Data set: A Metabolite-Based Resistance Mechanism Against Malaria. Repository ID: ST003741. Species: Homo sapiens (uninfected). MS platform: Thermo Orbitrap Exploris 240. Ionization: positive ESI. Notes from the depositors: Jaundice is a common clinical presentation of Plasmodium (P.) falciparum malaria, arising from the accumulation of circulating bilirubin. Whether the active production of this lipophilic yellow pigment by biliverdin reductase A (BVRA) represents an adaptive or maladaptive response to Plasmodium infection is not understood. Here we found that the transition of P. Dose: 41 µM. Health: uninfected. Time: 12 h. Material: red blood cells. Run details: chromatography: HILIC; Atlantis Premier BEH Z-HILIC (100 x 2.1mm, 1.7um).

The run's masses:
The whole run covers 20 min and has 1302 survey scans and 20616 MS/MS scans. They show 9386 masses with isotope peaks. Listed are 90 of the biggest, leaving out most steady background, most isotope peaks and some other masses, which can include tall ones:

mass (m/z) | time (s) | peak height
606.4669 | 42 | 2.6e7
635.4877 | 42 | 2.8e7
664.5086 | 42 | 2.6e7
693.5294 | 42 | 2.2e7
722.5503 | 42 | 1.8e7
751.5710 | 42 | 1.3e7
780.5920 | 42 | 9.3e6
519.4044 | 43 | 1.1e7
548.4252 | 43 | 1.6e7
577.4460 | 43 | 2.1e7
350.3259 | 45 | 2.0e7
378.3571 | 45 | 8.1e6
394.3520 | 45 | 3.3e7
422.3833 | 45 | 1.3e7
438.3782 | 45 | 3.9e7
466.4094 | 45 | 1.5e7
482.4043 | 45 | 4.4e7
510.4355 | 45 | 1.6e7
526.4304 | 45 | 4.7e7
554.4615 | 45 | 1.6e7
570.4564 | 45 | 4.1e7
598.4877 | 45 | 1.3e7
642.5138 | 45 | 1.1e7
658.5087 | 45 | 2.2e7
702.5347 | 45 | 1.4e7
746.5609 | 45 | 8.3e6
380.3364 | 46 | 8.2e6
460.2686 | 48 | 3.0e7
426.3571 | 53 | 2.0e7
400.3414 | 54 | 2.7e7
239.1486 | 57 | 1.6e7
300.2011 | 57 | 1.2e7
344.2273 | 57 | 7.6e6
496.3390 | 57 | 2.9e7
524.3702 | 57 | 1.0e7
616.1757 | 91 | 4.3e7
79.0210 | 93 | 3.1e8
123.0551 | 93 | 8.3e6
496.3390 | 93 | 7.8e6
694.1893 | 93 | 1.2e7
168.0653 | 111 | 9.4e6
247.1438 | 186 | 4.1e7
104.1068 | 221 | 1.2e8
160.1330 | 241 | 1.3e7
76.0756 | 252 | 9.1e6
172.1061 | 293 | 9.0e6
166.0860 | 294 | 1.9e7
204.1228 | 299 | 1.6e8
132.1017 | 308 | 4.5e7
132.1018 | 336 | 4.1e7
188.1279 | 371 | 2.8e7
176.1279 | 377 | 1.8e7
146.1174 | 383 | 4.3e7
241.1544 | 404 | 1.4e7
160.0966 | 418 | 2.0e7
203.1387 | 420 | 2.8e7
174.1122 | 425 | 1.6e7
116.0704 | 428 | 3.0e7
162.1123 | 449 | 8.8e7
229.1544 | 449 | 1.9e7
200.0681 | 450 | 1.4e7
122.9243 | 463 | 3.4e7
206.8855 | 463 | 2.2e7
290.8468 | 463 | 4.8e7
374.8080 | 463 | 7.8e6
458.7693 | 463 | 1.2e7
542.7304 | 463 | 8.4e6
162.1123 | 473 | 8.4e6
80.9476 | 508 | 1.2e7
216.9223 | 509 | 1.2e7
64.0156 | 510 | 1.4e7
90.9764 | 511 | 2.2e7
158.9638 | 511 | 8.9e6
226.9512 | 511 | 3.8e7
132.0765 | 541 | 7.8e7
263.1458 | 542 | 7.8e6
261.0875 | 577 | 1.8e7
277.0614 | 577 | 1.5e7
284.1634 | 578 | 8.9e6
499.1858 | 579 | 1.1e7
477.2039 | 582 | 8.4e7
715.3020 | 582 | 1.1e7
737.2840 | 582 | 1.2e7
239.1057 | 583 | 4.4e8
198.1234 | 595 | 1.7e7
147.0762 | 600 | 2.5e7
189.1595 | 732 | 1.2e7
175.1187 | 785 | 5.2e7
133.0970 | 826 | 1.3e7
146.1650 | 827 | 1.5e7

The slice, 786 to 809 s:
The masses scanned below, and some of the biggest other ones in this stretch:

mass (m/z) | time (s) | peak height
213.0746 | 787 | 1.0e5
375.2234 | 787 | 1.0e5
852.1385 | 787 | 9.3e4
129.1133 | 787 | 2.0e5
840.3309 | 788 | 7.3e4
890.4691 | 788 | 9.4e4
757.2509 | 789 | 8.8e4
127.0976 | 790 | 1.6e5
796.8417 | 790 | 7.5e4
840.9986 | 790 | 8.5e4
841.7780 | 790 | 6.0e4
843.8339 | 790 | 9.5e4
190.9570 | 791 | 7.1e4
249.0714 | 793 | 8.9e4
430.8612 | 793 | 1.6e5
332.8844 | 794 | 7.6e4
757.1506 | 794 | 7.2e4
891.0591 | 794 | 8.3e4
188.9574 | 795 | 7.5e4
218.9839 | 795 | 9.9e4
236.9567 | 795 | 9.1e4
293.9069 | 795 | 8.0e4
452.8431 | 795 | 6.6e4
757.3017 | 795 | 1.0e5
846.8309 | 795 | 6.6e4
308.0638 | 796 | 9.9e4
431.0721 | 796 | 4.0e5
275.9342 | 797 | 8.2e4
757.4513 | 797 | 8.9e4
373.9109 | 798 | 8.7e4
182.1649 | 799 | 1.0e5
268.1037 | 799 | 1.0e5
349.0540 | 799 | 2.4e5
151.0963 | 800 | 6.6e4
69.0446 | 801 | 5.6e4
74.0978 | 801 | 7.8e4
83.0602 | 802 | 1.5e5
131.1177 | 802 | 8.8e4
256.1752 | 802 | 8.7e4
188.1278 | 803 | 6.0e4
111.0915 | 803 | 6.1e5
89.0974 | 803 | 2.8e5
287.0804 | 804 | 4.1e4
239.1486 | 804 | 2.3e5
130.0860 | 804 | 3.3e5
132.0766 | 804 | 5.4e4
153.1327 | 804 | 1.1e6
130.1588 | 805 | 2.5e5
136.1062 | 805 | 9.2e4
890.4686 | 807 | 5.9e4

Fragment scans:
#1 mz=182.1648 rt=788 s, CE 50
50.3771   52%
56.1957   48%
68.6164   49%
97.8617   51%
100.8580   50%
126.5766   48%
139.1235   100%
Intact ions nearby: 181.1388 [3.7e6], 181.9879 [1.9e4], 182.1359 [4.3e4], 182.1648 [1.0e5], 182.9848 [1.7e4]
Ion formula C10H20N3+; adduct and structure open. This scan alone may not settle the call. Some main peaks are unassigned, so the spectrum may be mixed.

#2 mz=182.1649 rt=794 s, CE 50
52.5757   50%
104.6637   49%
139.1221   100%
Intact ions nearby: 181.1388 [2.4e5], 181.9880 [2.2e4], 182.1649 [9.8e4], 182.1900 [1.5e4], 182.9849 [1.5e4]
C10H20N3+; most likely C10H19N3 as [M+H]+. No structure assigned. This scan alone may not settle the call. Confidence 0.83.
Fragment ions: 139.1221 C8H15N2+

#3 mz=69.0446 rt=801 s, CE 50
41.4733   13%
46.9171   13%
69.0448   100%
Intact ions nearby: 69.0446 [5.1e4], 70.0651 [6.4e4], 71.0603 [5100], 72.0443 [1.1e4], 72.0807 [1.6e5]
Ion formula C3H5N2+; adduct and structure open. Possibly formed in the source.

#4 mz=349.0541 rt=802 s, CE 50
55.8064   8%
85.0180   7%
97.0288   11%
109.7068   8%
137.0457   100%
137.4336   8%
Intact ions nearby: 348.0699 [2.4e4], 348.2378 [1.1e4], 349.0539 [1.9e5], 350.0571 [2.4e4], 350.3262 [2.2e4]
[M+H]+ of C10H13N4O8P; best candidate, uncertain: Inosine-5'-monophosphate, O=c1nc[nH]c2c1ncn2C1OC(COP(=O)(O)O)C(O)C1O. Confidence 0.60.
Structure candidates for C10H13N4O8P [M+H]+, most likely first: Inosine-5'-monophosphate, O=c1nc[nH]c2c1ncn2C1OC(COP(=O)(O)O)C(O)C1O 0.60 | O=P(O)(O)OCC1OC(n2cnc3nc(O)ncc32)C(O)C1O 0.06 | Inosine 2'-phosphate, O=c1nc[nH]c2c1ncn2C1OC(CO)C(O)C1OP(=O)(O)O 0.06 | none of these 0.28
Fragment ions: 97.0288 C5H5O2+ | 137.0457 C5H5N4O+

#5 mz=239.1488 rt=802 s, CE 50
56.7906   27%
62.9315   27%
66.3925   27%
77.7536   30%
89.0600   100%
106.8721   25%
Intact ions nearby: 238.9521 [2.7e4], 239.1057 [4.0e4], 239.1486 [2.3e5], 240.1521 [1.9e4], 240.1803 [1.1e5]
Best ion formula, uncertain: C10H23O6+. Some main peaks are unassigned, so the spectrum may be mixed.

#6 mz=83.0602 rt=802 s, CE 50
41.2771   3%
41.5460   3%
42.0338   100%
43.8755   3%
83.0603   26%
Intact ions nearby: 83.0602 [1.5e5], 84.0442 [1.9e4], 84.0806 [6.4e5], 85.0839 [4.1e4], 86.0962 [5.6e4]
Ion formula C4H7N2+; adduct and structure open. This scan alone may not settle the call. Confidence 0.98.
Fragment ions: 42.0338 C2H4N+ | 83.0603 C4H7N2+ precursor

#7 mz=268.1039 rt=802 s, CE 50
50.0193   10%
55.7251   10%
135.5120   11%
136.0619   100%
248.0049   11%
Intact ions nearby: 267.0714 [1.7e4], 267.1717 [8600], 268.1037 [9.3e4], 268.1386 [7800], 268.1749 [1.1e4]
Best ion formula, uncertain: C10H14N5O4+. Confidence 0.88.
Structure candidates for C10H13N5O4 [M+H]+, most likely first: 2-(hydroxymethyl)-5-(2-imino-1H-purin-9-yl)oxolane-3,4-diol, N=c1nc2c(c[nH]1)ncn2C1OC(CO)C(O)C1O 0.25 | Adenosine, Nc1ncnc2c1ncn2C1OC(CO)C(O)C1O 0.05 | 2-(6-aminopurin-9-yl)oxane-3,4,5-triol, Nc1ncnc2c1ncn2C1OCC(O)C(O)C1O 0.04 | none of these 0.66
Fragment ions: 136.0619 C5H6N5+

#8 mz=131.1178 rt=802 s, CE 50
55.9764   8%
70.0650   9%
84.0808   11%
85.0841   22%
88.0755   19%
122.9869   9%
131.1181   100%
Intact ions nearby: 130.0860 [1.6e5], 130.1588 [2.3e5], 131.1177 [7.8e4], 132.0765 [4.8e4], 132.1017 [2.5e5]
C6H15N2O+; most likely C6H14N2O as [M+H]+. No structure assigned. Confidence 0.89.
Structure candidates for C6H14N2O [M+H]+, most likely first: 1-Piperazineethanol, OCCN1CCNCC1 0.17 | none of these 0.83
Fragment ions: 70.0650 C4H8N+ | 84.0808 C5H10N+ | 88.0755 C4H10NO+ | 131.1181 C6H15N2O+ precursor

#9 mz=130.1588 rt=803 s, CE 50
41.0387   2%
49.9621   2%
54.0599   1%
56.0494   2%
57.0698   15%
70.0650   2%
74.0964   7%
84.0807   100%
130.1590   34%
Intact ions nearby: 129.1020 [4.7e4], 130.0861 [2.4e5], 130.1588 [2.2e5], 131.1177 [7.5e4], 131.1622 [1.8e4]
Best ion formula, uncertain: C8H20N+. Some main peaks are unassigned, so the spectrum may be mixed. The spectrum may be mixed.

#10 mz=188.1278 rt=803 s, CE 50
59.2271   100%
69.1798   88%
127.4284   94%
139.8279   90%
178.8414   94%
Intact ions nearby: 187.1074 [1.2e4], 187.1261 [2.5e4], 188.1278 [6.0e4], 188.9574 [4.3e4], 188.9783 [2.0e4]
Ion formula C9H18NO3+; adduct and structure open. This scan alone may not settle the call. Some main peaks are unassigned, so the spectrum may be mixed.

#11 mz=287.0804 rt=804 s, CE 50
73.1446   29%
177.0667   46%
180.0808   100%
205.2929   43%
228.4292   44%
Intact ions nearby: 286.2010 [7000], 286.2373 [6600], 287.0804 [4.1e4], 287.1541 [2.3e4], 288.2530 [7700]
Best ion formula, uncertain: C9H21O6P2+. This scan alone may not settle the call. Some main peaks are unassigned, so the spectrum may be mixed.

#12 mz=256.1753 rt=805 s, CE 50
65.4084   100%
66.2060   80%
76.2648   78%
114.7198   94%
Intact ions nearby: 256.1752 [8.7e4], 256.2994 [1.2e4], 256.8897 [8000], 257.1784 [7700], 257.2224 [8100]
Ion formula C10H26NO6+; adduct and structure open. This ion alone may not settle the call. Some main peaks are unassigned, so the spectrum may be mixed.

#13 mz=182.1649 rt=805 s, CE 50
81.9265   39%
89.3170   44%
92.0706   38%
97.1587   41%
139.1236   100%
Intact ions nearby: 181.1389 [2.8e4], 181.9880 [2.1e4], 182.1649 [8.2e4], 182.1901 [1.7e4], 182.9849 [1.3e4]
Best ion formula, uncertain: C10H20N3+. Some main peaks are unassigned, so the spectrum may be mixed.

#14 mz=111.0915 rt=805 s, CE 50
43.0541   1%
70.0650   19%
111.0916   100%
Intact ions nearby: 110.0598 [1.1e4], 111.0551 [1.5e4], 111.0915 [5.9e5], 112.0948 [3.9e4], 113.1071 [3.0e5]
Ion formula C6H11N2+; adduct and structure open. This scan alone may not settle the call. Confidence 0.97.
Fragment ions: 43.0541 C3H7+ | 70.0650 C4H8N+ | 111.0916 C6H11N2+ precursor

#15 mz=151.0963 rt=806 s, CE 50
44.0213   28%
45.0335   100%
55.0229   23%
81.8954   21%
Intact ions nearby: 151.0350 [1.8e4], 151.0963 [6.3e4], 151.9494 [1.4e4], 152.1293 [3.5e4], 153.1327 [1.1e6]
C6H15O4+; most likely C6H14O4 as [M+H]+. No structure assigned. Confidence 0.83.
Structure candidates for C6H14O4 [M+H]+, most likely first: Triethylene glycol, OCCOCCOCCO 0.35 | 2,4-dimethoxybutane-1,3-diol, COCC(O)C(CO)OC 0.03 | none of these 0.62
Fragment ions: 45.0335 C2H5O+

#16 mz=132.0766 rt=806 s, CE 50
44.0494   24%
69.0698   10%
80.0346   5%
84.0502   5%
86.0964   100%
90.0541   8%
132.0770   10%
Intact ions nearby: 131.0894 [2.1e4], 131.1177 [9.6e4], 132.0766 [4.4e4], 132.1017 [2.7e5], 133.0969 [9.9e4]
Ion formula C4H10N3O2+; adduct and structure open. Some main peaks are unassigned, so the spectrum may be mixed. The spectrum may be mixed.

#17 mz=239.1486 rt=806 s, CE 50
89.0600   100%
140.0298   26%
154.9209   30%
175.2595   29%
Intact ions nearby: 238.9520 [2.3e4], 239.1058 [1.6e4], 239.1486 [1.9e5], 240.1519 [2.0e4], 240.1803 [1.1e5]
[M+H]+ of C10H22O6; best candidate, uncertain: pentaethylene glycol, OCCOCCOCCOCCOCCO. Confidence 0.52.
Structure candidates for C10H22O6 [M+H]+, most likely first: pentaethylene glycol, OCCOCCOCCOCCOCCO 0.52 | none of these 0.48
Fragment ions: 89.0600 C4H9O2+

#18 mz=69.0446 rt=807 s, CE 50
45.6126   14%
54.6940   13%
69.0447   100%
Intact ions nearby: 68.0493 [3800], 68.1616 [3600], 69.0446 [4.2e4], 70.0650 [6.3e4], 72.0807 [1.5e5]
Ion formula C3H5N2+; adduct and structure open. Possibly formed in the source.

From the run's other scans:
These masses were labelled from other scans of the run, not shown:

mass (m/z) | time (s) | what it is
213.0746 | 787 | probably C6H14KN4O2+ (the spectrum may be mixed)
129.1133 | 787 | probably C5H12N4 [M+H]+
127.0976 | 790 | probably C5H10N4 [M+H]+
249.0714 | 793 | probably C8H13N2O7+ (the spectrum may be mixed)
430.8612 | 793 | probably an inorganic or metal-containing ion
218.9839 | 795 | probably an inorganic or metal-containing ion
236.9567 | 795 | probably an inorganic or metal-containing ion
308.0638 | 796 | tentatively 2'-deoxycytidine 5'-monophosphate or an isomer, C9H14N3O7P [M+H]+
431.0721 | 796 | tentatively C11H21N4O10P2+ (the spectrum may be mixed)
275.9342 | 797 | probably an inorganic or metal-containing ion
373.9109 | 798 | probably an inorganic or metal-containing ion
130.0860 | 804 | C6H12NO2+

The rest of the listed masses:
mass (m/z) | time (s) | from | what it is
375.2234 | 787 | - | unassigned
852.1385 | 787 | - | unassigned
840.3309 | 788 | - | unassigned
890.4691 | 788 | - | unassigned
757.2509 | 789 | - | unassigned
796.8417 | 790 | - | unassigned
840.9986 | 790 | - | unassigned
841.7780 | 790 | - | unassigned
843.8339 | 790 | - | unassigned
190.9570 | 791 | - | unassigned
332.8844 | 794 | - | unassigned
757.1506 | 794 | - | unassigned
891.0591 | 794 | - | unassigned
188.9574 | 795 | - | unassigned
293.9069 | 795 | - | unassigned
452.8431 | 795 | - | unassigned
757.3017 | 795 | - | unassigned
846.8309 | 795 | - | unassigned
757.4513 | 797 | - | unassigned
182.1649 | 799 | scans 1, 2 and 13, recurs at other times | probably C10H19N3 [M+H]+ (perhaps background, or a peak's tail)
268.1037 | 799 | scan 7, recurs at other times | tentatively C10H14N5O4+ (perhaps background, or a peak's tail)
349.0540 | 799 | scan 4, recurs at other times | tentatively Inosine-5'-monophosphate, C10H13N4O8P [M+H]+ (perhaps background, or a peak's tail)
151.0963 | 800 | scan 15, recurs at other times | probably C6H14O4 [M+H]+ (perhaps background, or a peak's tail)
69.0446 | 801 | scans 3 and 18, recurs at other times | probably C3H5N2+ (perhaps background, or a peak's tail)
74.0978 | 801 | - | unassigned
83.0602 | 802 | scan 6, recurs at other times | probably C4H7N2+ (perhaps background, or a peak's tail)
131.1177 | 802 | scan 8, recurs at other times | probably C6H14N2O [M+H]+ (perhaps background, or a peak's tail)
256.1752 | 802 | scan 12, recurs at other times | probably C10H26NO6+ (the spectrum may be mixed) (perhaps background, or a peak's tail)
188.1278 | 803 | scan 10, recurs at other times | probably C9H18NO3+ (the spectrum may be mixed) (perhaps background, or a peak's tail)
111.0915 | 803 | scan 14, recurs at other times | probably C6H11N2+ (perhaps background, or a peak's tail)
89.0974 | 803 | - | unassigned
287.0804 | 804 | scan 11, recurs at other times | tentatively C9H21O6P2+ (the spectrum may be mixed) (perhaps background, or a peak's tail)
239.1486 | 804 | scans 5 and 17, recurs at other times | tentatively pentaethylene glycol, C10H22O6 [M+H]+, usually a lab contaminant (perhaps background, or a peak's tail)
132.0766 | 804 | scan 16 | probably C4H10N3O2+ (the spectrum may be mixed)
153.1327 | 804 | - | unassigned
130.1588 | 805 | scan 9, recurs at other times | tentatively C8H20N+ (the spectrum may be mixed) (perhaps background, or a peak's tail)
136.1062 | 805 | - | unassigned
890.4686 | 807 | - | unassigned